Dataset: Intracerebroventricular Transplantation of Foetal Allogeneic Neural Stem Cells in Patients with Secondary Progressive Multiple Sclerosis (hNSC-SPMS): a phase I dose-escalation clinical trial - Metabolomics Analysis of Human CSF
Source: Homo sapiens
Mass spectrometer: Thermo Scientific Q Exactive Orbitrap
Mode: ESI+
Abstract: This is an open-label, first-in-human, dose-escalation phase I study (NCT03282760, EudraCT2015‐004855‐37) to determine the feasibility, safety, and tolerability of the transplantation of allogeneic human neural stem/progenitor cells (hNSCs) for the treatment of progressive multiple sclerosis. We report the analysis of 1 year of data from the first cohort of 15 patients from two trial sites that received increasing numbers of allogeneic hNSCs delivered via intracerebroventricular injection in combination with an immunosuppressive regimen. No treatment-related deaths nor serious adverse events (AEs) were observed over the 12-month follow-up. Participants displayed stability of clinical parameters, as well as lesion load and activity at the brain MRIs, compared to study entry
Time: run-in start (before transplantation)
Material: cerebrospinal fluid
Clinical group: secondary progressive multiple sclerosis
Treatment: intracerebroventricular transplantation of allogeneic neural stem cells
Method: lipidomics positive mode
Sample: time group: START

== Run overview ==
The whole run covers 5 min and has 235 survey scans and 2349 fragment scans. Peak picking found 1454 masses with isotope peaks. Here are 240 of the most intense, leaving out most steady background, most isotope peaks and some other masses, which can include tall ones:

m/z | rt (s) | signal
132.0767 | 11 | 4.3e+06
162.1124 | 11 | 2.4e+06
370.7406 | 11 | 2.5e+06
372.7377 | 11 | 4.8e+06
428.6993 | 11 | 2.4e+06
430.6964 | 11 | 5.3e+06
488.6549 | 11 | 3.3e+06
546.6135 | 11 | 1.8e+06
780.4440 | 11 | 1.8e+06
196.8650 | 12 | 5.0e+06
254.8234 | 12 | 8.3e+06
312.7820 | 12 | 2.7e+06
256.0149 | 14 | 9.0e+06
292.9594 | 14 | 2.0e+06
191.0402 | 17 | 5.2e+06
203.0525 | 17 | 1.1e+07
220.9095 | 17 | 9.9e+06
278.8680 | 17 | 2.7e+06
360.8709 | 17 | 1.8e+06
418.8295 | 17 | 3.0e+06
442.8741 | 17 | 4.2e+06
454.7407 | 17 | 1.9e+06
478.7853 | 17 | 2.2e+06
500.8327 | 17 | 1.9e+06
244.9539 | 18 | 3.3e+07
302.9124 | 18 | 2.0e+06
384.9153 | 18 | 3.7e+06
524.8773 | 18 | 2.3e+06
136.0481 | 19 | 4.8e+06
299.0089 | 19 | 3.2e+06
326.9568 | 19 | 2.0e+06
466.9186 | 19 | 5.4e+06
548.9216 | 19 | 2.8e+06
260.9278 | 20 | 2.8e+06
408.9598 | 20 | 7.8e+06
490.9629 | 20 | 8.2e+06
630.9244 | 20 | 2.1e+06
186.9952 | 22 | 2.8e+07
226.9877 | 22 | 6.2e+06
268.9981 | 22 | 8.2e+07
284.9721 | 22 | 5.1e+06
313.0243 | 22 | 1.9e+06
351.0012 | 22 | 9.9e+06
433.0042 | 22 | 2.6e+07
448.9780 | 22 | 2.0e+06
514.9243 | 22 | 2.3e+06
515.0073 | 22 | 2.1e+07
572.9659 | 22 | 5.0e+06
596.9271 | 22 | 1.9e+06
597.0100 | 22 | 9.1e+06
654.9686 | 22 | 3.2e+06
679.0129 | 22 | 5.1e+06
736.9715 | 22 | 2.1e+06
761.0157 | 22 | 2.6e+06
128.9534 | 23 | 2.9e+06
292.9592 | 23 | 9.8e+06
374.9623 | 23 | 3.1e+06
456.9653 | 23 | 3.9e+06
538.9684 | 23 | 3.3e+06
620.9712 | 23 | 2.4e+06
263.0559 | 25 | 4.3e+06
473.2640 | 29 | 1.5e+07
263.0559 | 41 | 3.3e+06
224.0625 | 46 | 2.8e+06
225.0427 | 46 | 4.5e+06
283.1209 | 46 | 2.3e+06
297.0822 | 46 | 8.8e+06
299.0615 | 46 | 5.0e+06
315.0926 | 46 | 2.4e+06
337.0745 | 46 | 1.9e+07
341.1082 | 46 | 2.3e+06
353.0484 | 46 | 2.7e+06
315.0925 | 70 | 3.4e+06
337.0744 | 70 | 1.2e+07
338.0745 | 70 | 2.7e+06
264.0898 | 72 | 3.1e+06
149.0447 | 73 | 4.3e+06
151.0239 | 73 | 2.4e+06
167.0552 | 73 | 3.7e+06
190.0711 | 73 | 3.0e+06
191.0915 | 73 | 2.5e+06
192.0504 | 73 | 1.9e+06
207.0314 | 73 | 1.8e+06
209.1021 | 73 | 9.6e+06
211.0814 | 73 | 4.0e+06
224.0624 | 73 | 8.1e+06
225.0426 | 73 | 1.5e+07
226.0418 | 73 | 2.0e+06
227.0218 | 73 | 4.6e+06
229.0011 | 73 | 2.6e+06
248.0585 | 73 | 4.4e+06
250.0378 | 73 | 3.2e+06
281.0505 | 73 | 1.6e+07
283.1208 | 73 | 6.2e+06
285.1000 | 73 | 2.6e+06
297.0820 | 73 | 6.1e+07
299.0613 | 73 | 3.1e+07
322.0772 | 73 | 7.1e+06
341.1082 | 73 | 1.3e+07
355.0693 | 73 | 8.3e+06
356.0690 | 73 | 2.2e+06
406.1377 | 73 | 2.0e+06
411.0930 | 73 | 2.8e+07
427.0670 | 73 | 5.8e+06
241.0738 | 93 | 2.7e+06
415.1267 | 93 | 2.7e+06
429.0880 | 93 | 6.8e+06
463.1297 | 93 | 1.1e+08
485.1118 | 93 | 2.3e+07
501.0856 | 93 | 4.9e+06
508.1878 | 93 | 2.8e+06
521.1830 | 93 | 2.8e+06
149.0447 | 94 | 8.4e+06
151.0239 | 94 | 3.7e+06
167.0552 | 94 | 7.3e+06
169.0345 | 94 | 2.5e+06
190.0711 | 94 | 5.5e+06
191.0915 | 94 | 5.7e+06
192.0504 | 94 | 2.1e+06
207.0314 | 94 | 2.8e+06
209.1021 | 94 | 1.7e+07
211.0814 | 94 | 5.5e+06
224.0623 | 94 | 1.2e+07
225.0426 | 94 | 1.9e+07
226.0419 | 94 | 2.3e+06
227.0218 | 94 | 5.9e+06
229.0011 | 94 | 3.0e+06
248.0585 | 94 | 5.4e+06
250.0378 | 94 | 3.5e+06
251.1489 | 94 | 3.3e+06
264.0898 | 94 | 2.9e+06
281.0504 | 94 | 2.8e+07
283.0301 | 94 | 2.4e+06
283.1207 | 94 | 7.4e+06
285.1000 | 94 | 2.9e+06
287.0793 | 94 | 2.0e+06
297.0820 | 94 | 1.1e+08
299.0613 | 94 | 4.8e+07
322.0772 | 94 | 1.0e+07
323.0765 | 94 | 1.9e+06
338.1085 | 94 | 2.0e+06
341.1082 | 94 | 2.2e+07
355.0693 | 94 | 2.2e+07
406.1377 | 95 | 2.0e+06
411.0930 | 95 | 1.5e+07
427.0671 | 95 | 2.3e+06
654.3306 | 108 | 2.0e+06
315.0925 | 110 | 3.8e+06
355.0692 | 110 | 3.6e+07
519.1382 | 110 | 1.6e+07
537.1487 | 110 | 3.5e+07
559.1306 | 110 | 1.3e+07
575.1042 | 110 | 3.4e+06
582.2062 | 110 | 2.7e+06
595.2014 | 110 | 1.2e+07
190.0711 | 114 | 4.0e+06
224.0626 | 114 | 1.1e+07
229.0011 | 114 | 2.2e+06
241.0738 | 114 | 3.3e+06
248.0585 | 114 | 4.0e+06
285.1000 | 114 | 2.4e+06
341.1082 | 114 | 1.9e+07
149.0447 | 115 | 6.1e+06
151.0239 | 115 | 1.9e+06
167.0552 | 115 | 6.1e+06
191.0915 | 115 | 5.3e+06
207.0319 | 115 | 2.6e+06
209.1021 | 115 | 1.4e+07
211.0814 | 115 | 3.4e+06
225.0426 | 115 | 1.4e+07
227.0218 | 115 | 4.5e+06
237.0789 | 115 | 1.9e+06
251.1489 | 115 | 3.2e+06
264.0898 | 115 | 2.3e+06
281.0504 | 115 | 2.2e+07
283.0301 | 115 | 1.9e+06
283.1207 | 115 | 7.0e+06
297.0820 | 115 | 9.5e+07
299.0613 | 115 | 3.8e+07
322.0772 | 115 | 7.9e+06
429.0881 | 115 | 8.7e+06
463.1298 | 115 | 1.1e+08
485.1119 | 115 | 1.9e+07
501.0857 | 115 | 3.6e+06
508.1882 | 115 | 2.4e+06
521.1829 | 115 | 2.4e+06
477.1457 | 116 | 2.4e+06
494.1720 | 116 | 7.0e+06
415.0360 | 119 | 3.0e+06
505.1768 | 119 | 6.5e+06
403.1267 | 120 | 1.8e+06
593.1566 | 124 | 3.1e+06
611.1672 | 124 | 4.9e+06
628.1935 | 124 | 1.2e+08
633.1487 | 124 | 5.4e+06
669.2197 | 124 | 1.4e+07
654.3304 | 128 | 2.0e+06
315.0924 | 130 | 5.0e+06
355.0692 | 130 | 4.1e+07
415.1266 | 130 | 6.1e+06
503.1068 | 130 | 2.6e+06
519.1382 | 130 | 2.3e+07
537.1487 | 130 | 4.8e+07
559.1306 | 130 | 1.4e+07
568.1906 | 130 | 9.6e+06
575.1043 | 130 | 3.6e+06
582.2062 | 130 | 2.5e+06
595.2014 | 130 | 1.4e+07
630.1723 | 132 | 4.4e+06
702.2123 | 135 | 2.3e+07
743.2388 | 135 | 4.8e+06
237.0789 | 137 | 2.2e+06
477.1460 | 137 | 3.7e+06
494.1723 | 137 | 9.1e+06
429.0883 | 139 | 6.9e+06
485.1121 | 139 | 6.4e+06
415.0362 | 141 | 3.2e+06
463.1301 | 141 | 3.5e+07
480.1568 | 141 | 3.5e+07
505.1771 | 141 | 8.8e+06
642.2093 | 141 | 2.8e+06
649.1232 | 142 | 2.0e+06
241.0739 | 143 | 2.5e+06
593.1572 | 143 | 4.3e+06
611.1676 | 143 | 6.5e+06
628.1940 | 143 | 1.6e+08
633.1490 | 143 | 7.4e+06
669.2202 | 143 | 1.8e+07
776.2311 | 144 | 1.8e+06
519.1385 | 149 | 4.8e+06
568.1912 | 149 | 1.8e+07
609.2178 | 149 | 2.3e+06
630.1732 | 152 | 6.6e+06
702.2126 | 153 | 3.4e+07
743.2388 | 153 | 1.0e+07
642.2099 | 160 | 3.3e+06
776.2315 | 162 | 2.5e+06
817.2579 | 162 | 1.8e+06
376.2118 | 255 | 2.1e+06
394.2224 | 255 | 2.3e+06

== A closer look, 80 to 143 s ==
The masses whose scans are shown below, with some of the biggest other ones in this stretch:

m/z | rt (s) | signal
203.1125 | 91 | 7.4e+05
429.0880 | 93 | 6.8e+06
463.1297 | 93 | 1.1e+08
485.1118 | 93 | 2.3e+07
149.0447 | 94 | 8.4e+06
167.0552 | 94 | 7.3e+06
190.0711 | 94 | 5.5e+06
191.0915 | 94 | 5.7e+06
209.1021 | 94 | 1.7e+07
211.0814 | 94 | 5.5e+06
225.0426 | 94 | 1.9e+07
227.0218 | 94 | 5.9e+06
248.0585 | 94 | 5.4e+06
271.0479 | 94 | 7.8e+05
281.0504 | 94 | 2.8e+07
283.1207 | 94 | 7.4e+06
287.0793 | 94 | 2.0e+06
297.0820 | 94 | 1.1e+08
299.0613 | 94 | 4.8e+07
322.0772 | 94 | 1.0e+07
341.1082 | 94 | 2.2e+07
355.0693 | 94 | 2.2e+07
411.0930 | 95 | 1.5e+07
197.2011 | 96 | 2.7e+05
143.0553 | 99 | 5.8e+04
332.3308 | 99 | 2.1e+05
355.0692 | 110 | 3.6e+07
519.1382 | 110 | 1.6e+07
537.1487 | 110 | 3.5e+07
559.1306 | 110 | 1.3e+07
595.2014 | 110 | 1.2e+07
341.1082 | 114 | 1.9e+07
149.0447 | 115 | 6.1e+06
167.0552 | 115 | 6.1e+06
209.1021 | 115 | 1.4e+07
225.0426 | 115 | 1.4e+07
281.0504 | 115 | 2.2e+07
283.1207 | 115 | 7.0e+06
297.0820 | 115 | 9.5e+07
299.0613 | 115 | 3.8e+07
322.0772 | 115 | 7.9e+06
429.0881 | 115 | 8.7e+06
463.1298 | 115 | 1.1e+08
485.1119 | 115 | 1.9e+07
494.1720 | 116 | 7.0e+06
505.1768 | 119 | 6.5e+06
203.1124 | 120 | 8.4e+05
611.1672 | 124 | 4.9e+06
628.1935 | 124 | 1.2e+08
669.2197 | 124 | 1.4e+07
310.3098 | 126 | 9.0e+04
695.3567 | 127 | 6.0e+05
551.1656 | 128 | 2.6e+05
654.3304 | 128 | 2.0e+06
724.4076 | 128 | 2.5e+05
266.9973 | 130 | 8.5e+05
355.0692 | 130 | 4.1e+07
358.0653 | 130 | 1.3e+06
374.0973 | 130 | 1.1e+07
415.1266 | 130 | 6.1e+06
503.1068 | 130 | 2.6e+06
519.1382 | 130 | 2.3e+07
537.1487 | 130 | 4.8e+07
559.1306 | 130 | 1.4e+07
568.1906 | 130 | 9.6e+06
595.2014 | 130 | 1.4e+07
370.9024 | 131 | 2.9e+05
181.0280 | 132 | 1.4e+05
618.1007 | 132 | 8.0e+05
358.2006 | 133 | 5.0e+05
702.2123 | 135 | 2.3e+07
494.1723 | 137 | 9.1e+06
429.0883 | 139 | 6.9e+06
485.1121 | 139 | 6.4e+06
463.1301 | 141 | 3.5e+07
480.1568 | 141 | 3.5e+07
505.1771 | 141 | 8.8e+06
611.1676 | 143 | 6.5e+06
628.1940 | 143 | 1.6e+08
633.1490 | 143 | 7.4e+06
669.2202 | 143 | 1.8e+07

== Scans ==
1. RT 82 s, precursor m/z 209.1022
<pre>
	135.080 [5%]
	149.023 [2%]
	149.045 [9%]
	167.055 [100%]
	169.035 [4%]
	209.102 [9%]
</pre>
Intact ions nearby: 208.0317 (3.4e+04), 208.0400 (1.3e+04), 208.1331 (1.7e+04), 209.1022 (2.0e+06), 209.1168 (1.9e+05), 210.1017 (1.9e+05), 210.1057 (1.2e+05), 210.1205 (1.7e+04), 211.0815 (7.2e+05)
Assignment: Ion formula probably C8H17O6+. (p = 0.56).
Peak formulas, by exact mass:
- 209.102 C8H17O6+ precursor
- 167.055 C5H11O6+ (loss of C3H6)
- 149.045 C5H9O5+ (loss of C3H8O)
Structure candidates for C8H16O6 [M+H]+, most likely first:
- propan-2-yl (2S,3R,4R)-2,3,4,5-tetrahydroxypentanoate, CC(C)OC(=O)C(O)C(O)C(O)CO (0.19)
- other (0.81)

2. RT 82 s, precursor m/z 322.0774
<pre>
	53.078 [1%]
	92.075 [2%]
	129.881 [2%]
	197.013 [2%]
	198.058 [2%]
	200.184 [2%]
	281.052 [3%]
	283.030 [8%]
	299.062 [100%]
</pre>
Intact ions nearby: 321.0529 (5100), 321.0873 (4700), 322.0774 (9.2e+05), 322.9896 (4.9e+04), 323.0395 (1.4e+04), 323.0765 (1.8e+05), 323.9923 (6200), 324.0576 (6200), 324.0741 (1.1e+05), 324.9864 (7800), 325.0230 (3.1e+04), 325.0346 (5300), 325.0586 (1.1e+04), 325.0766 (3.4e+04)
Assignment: Reads as siloxane background ion. (p = 0.95)

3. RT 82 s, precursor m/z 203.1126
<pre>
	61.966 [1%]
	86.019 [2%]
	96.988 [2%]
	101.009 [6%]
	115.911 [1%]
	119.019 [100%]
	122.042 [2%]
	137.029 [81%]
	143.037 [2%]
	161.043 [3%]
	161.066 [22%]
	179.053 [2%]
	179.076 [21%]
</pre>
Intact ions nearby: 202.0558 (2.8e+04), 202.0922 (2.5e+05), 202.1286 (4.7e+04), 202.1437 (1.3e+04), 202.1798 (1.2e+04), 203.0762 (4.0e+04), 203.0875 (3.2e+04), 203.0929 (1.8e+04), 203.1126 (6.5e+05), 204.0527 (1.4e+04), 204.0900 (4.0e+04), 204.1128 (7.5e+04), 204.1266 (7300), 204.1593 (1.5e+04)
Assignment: Probably not a sample metabolite as such: magnesium adduct ion, MgC8H19O4+. (p = 0.80)

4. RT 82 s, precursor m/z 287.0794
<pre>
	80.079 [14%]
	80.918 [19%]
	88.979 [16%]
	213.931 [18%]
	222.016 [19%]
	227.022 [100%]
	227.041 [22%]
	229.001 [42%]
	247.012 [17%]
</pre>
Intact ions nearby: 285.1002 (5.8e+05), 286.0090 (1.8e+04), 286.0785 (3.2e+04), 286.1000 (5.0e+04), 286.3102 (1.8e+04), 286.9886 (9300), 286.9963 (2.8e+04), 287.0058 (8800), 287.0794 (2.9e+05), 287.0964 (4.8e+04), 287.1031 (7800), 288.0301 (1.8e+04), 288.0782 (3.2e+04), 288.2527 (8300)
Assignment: Tentative formulas, best first: C12H16ClN2O4+, score 0.10; C11H16N2O5P+, score 0.09. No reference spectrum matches.

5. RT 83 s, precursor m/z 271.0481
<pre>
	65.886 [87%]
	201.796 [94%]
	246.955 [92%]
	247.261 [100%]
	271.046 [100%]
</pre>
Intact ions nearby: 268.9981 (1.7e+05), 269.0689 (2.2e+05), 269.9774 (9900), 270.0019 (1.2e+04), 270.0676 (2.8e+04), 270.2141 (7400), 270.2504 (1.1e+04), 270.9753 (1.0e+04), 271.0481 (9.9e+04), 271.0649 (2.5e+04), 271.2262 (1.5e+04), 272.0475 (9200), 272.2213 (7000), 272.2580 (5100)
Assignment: Reads as inorganic or metal-containing ion. (p = 0.65)

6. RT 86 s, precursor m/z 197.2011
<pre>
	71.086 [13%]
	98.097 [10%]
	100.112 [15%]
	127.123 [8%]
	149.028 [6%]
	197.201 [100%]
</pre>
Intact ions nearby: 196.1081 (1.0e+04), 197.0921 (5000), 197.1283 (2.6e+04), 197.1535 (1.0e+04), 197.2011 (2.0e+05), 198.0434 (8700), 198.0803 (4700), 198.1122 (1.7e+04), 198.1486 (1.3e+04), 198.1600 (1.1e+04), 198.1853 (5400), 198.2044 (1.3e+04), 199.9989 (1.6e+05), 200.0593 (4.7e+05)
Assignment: Ion formula C12H25N2+; adduct and structure open. (p = 0.99).
Peak formulas, by exact mass:
- 197.201 C12H25N2+ precursor
- 127.123 C7H15N2+ (loss of C5H10)
- 100.112 C6H14N+ (loss of C6H11N)
- 98.097 C6H12N+ (loss of C6H13N)
- 71.086 C5H11+

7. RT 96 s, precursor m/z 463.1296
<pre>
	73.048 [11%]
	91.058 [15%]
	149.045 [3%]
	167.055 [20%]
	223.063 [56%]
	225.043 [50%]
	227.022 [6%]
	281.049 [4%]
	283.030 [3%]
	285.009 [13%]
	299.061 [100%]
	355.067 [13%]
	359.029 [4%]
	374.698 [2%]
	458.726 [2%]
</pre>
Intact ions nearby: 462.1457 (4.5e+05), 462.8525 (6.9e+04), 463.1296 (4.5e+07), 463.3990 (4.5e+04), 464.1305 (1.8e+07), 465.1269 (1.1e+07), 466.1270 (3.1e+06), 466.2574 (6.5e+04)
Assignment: Reads as siloxane background ion. (p = 0.92)

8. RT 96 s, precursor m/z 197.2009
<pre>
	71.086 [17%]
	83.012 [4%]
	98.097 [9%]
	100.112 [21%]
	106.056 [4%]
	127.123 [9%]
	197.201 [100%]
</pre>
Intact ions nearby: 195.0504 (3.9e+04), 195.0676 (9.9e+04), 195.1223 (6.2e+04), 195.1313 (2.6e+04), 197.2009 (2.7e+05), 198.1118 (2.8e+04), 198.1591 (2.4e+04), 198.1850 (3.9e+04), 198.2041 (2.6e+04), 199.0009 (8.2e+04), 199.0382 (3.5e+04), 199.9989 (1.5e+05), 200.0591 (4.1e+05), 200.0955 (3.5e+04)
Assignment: Ion formula C12H25N2+; adduct and structure open. (p = 0.99).
Peak formulas, by exact mass:
- 197.201 C12H25N2+ precursor
- 127.123 C7H15N2+ (loss of C5H10)
- 100.112 C6H14N+ (loss of C6H11N)
- 98.097 C6H12N+ (loss of C6H13N)
- 71.086 C5H11+

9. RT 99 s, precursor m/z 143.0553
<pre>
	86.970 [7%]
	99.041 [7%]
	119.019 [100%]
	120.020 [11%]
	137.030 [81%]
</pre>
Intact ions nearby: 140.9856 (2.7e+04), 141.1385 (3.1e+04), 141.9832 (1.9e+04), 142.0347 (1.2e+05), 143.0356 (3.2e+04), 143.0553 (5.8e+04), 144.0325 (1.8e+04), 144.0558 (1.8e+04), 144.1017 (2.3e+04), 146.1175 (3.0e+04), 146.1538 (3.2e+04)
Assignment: Probably not a sample metabolite as such: magnesium adduct ion, MgC5H11O3+. (p = 0.75)

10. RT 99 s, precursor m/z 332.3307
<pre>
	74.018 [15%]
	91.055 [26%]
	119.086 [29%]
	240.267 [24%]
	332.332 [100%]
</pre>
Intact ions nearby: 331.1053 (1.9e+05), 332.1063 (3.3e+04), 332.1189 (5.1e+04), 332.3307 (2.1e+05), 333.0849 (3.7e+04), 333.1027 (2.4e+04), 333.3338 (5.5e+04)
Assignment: [M]+ of C23H42N; probably Benzyl-dimethyl-tetradecylammonium, CCCCCCCCCCCCCC[N+](C)(C)Cc1ccccc1 or a near isomer. (p = 0.84). Class: Benzene and substituted derivatives.
Peak formulas, by exact mass:
- 332.332 C23H42N+ precursor
- 119.086 C9H11+
- 91.055 C7H7+
Structure candidates for C23H42N [M]+, most likely first:
- Benzyl-dimethyl-tetradecylammonium, CCCCCCCCCCCCCC[N+](C)(C)Cc1ccccc1 (0.49)
- dodecyl-[(4-ethylphenyl)methyl]-dimethylazanium, CCCCCCCCCCCC[N+](C)(C)Cc1ccc(CC)cc1 (0.04)
- benzyl-ethyl-methyl-tridecylazanium, CCCCCCCCCCCCC[N+](C)(CC)Cc1ccccc1 (0.04)
- other (0.43)

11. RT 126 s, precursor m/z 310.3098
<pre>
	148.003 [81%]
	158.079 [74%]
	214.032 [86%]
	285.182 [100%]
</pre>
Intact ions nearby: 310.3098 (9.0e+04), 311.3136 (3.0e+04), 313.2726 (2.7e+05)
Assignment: Ion formula probably C20H40NO+. A better scan would help confirm this. Much of the strong signal is not assigned to this ion.

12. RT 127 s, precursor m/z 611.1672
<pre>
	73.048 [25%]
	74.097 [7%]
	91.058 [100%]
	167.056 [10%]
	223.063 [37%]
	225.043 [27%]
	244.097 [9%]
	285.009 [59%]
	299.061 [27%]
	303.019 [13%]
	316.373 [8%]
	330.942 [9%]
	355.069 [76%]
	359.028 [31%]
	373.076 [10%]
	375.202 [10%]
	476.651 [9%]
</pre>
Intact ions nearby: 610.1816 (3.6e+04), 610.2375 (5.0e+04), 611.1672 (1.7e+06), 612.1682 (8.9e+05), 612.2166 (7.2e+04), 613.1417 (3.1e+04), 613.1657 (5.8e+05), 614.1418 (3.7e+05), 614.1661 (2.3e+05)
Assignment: Reads as siloxane background ion. (p = 0.95)

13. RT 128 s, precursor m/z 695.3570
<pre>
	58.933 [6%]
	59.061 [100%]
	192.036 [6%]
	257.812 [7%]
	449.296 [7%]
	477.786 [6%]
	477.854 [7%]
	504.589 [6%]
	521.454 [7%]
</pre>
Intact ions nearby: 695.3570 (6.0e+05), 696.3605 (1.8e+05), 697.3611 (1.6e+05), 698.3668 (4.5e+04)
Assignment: Ion formula probably C35H57N2O8P2+. Another ion of the same compound would help confirm this. (p = 0.76).
Peak formulas, by exact mass:
- 59.061 C2H7N2+

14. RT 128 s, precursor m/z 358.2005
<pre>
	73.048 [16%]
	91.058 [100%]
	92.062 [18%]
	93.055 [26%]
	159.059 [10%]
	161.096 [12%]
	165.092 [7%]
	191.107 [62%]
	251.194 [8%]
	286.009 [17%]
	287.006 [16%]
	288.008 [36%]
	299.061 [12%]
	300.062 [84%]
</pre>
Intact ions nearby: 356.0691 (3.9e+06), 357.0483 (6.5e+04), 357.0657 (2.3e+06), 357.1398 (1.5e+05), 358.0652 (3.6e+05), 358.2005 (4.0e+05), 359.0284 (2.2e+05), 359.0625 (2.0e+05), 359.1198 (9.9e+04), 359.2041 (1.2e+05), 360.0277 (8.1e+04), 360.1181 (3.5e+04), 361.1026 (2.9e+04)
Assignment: Ion formula C21H28NO4+; adduct and structure open. Much of the strong signal is not assigned to this ion.

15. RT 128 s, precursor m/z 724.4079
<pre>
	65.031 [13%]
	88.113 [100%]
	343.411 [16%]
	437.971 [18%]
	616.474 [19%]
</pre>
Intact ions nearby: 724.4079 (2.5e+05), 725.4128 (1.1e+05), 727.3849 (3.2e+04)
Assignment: Ion formula probably C42H54N5O6+. (p = 0.51).
Peak formulas, by exact mass:
- 88.113 C5H14N+

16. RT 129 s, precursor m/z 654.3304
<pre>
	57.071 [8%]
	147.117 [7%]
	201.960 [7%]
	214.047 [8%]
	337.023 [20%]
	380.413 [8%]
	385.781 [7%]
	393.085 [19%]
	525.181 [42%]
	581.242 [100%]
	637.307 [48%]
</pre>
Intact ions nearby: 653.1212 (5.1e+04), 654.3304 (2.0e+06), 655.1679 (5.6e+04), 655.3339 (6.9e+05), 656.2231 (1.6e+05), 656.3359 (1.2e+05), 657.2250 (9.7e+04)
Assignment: Tentatively CC(C)(C)c1ccc(OP2(=O)OCC3(CO2)COP(=O)(Oc2ccc(C(C)(C)C)cc2C(C)(C)C)OC3)c(C(C)(C)C)c1 (C33H50O8P2, [M+NH4]+). (p = 0.64). Class: Organic phosphoric acids and derivatives.
Peak formulas, by exact mass:
- 637.307 C33H51O8P2+ (loss of NH3)
- 581.242 C29H43O8P2+ (loss of C4H11N)
- 525.181 C25H35O8P2+
- 393.085 C15H23O8P2+
- 147.117 C11H15+
- 57.071 C4H9+
Structure candidates for C33H50O8P2 [M+NH4]+, most likely first:
- CC(C)(C)c1ccc(OP2(=O)OCC3(CO2)COP(=O)(Oc2ccc(C(C)(C)C)cc2C(C)(C)C)OC3)c(C(C)(C)C)c1 (0.64)
- other (0.36)

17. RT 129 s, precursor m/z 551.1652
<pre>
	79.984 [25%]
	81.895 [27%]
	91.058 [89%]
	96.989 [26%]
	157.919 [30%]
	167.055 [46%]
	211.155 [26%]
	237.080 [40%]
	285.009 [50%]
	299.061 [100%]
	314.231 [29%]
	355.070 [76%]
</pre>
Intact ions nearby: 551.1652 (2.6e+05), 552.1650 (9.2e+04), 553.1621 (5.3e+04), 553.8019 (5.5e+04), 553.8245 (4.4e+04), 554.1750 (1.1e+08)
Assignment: Reads as siloxane background ion. (p = 0.95)

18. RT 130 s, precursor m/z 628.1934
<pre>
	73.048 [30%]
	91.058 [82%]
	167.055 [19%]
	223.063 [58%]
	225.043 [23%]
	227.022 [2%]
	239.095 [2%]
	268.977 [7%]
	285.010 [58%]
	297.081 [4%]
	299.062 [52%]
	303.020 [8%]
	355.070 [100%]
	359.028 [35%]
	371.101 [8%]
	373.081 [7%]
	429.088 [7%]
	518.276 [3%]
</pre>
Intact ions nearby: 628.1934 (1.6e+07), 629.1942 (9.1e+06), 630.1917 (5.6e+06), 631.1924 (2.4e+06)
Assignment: Reads as siloxane background ion. (p = 0.95)

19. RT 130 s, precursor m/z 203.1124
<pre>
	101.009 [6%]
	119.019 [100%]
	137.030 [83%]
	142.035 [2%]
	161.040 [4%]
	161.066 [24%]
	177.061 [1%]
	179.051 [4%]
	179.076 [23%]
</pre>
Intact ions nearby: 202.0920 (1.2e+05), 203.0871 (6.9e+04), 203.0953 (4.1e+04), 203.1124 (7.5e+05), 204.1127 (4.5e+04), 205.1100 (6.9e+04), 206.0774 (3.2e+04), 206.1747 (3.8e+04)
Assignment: Probably not a sample metabolite as such: magnesium adduct ion, MgC8H19O4+. (p = 0.80)

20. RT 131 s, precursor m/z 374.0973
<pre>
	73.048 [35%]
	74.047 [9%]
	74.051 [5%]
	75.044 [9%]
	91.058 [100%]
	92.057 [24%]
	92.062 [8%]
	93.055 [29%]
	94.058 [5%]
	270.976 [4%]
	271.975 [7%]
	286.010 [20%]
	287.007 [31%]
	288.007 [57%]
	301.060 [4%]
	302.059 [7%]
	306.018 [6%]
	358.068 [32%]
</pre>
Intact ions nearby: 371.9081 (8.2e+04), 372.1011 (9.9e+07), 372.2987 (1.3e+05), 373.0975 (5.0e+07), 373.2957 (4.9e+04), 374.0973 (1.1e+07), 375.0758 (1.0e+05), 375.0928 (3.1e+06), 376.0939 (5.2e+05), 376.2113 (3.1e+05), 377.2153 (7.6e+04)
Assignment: No formula scored well. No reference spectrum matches.

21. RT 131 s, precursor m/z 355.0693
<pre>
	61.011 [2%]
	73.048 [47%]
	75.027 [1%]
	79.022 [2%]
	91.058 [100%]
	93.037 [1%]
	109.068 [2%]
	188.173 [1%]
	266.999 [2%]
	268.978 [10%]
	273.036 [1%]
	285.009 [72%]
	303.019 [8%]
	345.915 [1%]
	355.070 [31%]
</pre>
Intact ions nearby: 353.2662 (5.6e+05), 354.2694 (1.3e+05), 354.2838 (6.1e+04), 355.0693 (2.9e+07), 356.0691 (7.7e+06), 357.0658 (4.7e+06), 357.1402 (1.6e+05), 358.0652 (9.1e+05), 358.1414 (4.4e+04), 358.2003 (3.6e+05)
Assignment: Reads as siloxane background ion. (p = 0.95)

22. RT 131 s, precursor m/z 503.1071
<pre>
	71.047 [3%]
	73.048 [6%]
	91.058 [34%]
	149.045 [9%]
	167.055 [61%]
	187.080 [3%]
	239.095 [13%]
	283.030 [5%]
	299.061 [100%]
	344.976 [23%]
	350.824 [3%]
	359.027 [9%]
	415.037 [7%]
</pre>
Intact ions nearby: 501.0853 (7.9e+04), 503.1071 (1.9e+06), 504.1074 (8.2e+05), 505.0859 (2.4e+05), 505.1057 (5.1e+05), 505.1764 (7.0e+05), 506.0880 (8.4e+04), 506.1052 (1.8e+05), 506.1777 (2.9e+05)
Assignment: Reads as siloxane background ion. (p = 0.95)

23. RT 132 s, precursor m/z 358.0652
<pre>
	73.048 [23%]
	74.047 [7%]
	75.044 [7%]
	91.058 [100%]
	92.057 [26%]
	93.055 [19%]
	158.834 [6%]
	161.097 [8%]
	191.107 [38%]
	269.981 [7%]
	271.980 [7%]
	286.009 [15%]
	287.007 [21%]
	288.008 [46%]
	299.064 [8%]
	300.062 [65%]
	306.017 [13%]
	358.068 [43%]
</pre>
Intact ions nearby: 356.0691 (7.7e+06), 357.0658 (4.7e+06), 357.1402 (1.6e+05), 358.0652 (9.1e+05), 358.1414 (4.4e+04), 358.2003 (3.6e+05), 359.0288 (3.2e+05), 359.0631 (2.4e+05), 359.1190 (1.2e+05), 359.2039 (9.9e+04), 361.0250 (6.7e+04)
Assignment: No formula scored well. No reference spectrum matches.

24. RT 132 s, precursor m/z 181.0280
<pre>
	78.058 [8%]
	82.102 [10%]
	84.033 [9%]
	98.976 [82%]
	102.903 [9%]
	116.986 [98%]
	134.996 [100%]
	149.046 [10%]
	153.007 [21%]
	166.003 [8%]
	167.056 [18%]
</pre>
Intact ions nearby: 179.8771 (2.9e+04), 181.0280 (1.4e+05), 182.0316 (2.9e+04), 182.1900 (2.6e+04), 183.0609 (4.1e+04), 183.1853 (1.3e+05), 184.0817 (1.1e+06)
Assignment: Probably not a sample metabolite as such: calcium adduct ion, CaC6H9N2O2+. (p = 0.89)

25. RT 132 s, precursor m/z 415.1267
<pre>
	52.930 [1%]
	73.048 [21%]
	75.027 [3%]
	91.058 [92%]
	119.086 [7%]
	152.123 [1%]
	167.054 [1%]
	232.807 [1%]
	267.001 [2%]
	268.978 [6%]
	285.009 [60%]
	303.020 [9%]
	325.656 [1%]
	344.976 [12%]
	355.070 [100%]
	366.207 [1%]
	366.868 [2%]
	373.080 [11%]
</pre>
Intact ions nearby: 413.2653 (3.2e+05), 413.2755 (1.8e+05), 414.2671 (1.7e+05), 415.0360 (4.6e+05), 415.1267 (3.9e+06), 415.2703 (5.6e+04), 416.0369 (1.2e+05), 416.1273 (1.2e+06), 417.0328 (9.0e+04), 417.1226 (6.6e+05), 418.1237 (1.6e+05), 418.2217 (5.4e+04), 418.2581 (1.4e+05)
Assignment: Reads as siloxane background ion. (p = 0.95)

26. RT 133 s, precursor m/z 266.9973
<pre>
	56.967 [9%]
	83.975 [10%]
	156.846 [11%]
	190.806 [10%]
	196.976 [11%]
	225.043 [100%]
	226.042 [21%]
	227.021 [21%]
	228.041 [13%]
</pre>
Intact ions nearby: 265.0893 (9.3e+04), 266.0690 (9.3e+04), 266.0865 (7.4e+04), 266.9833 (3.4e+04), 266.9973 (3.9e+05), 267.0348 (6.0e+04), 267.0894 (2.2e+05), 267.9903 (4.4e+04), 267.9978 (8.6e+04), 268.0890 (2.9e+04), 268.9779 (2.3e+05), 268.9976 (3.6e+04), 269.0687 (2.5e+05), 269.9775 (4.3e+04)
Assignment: Reads as siloxane background ion. (p = 0.95)

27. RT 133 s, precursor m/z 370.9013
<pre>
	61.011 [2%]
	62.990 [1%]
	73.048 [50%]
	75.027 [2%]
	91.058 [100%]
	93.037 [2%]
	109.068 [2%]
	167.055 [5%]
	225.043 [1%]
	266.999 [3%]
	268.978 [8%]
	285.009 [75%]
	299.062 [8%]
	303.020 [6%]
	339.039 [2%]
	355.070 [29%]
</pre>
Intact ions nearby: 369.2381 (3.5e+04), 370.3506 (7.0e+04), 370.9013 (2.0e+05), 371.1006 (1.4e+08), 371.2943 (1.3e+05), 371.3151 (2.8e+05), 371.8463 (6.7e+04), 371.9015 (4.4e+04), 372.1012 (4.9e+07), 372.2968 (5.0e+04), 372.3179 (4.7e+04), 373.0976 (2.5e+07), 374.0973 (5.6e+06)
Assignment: Reads as siloxane background ion. (p = 0.95) The spectrum may be mixed.

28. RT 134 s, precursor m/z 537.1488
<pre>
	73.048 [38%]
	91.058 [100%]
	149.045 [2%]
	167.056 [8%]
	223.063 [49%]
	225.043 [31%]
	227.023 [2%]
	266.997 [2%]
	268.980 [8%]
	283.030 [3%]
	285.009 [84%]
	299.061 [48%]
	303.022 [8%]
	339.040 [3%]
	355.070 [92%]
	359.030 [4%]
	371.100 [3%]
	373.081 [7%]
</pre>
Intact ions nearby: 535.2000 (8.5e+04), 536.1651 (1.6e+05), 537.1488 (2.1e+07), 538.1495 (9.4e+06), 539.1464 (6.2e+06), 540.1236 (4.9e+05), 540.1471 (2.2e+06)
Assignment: Reads as siloxane background ion. (p = 0.95)

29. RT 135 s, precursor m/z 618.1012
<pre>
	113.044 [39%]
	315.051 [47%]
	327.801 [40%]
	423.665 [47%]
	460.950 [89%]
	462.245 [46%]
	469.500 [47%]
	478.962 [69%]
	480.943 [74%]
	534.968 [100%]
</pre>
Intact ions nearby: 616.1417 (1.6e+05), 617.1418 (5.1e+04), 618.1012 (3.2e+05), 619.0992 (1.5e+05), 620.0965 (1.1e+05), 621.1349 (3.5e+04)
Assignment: Reads as inorganic or metal-containing ion. (p = 0.65)

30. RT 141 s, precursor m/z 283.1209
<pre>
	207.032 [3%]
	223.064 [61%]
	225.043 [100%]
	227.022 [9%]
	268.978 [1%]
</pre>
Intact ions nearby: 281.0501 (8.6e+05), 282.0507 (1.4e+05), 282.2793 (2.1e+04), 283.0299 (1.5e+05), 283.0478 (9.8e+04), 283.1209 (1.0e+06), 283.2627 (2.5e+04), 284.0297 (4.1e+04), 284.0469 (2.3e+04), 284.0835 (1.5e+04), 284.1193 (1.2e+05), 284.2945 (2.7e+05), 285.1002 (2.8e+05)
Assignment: Reads as siloxane background ion. (p = 0.95)

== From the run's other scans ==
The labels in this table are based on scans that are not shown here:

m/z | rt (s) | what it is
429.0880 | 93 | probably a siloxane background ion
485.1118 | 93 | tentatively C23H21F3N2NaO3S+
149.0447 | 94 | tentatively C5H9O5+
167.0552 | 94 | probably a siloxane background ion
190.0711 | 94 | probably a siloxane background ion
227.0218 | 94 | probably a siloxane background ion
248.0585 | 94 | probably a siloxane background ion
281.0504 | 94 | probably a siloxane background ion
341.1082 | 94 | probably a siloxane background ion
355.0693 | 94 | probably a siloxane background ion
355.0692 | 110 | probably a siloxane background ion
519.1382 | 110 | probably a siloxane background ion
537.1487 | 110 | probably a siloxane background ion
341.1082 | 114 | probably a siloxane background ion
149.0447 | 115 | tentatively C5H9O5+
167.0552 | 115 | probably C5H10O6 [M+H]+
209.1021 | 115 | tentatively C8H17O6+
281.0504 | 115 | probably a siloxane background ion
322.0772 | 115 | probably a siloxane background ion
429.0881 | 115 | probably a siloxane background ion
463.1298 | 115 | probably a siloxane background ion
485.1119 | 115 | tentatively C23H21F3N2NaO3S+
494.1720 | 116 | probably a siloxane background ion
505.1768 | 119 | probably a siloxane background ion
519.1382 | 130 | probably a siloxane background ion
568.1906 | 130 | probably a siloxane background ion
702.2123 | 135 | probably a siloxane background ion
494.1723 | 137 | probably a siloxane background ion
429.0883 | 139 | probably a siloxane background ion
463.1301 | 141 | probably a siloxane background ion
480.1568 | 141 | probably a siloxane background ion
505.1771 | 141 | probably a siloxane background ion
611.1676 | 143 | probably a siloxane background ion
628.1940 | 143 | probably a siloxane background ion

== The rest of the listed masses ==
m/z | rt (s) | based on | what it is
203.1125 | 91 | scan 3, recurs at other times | probably a magnesium adduct ion (perhaps background, or a peak's tail)
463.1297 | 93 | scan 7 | probably a siloxane background ion
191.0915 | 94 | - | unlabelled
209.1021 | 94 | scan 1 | tentatively C8H17O6+
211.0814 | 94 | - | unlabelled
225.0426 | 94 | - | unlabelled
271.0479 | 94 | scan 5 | probably an inorganic or metal-containing ion
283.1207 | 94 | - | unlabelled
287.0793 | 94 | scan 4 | unlabelled
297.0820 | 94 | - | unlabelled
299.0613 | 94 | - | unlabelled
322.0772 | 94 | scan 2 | probably a siloxane background ion
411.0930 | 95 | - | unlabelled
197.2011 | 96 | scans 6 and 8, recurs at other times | C12H25N2+ (perhaps background, or a peak's tail)
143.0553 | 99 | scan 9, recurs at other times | probably a magnesium adduct ion (perhaps background, or a peak's tail)
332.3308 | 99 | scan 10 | likely Benzyl-dimethyl-tetradecylammonium or an isomer, C23H42N [M]+, usually a lab contaminant
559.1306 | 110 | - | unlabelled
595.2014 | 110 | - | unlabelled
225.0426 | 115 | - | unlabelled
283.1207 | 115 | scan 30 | probably a siloxane background ion
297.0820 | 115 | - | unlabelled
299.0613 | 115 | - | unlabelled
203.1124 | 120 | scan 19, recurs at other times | probably a magnesium adduct ion (perhaps background, or a peak's tail)
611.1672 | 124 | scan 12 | probably a siloxane background ion
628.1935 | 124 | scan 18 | probably a siloxane background ion
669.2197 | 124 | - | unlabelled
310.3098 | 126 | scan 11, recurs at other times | tentatively C20H40NO+ (the spectrum may be mixed) (perhaps background, or a peak's tail)
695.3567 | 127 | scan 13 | tentatively C35H57N2O8P2+
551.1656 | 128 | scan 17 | probably a siloxane background ion
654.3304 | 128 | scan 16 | tentatively CC(C)(C)c1ccc(OP2(=O)OCC3(CO2)COP(=O)(Oc2ccc(C(C)(C)C)cc2C(C)(C)C)OC3)c(C(C)(C)C)c1, C33H50O8P2 [M+NH4]+, usually a lab contaminant
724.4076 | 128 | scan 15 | tentatively C42H54N5O6+
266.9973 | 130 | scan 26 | probably a siloxane background ion
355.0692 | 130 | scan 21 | probably a siloxane background ion
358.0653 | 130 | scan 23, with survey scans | probably an isotope peak of 355.0692
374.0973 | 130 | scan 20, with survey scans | probably an isotope peak of 371.1006
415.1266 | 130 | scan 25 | probably a siloxane background ion
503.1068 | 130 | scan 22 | probably a siloxane background ion
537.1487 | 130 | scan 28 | probably a siloxane background ion
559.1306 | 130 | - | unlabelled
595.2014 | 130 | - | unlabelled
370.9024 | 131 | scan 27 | probably a siloxane background ion
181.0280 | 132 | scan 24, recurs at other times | probably a calcium adduct ion (perhaps background, or a peak's tail)
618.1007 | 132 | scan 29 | probably an inorganic or metal-containing ion
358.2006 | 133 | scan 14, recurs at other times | probably C21H28NO4+ (the spectrum may be mixed) (perhaps background, or a peak's tail)
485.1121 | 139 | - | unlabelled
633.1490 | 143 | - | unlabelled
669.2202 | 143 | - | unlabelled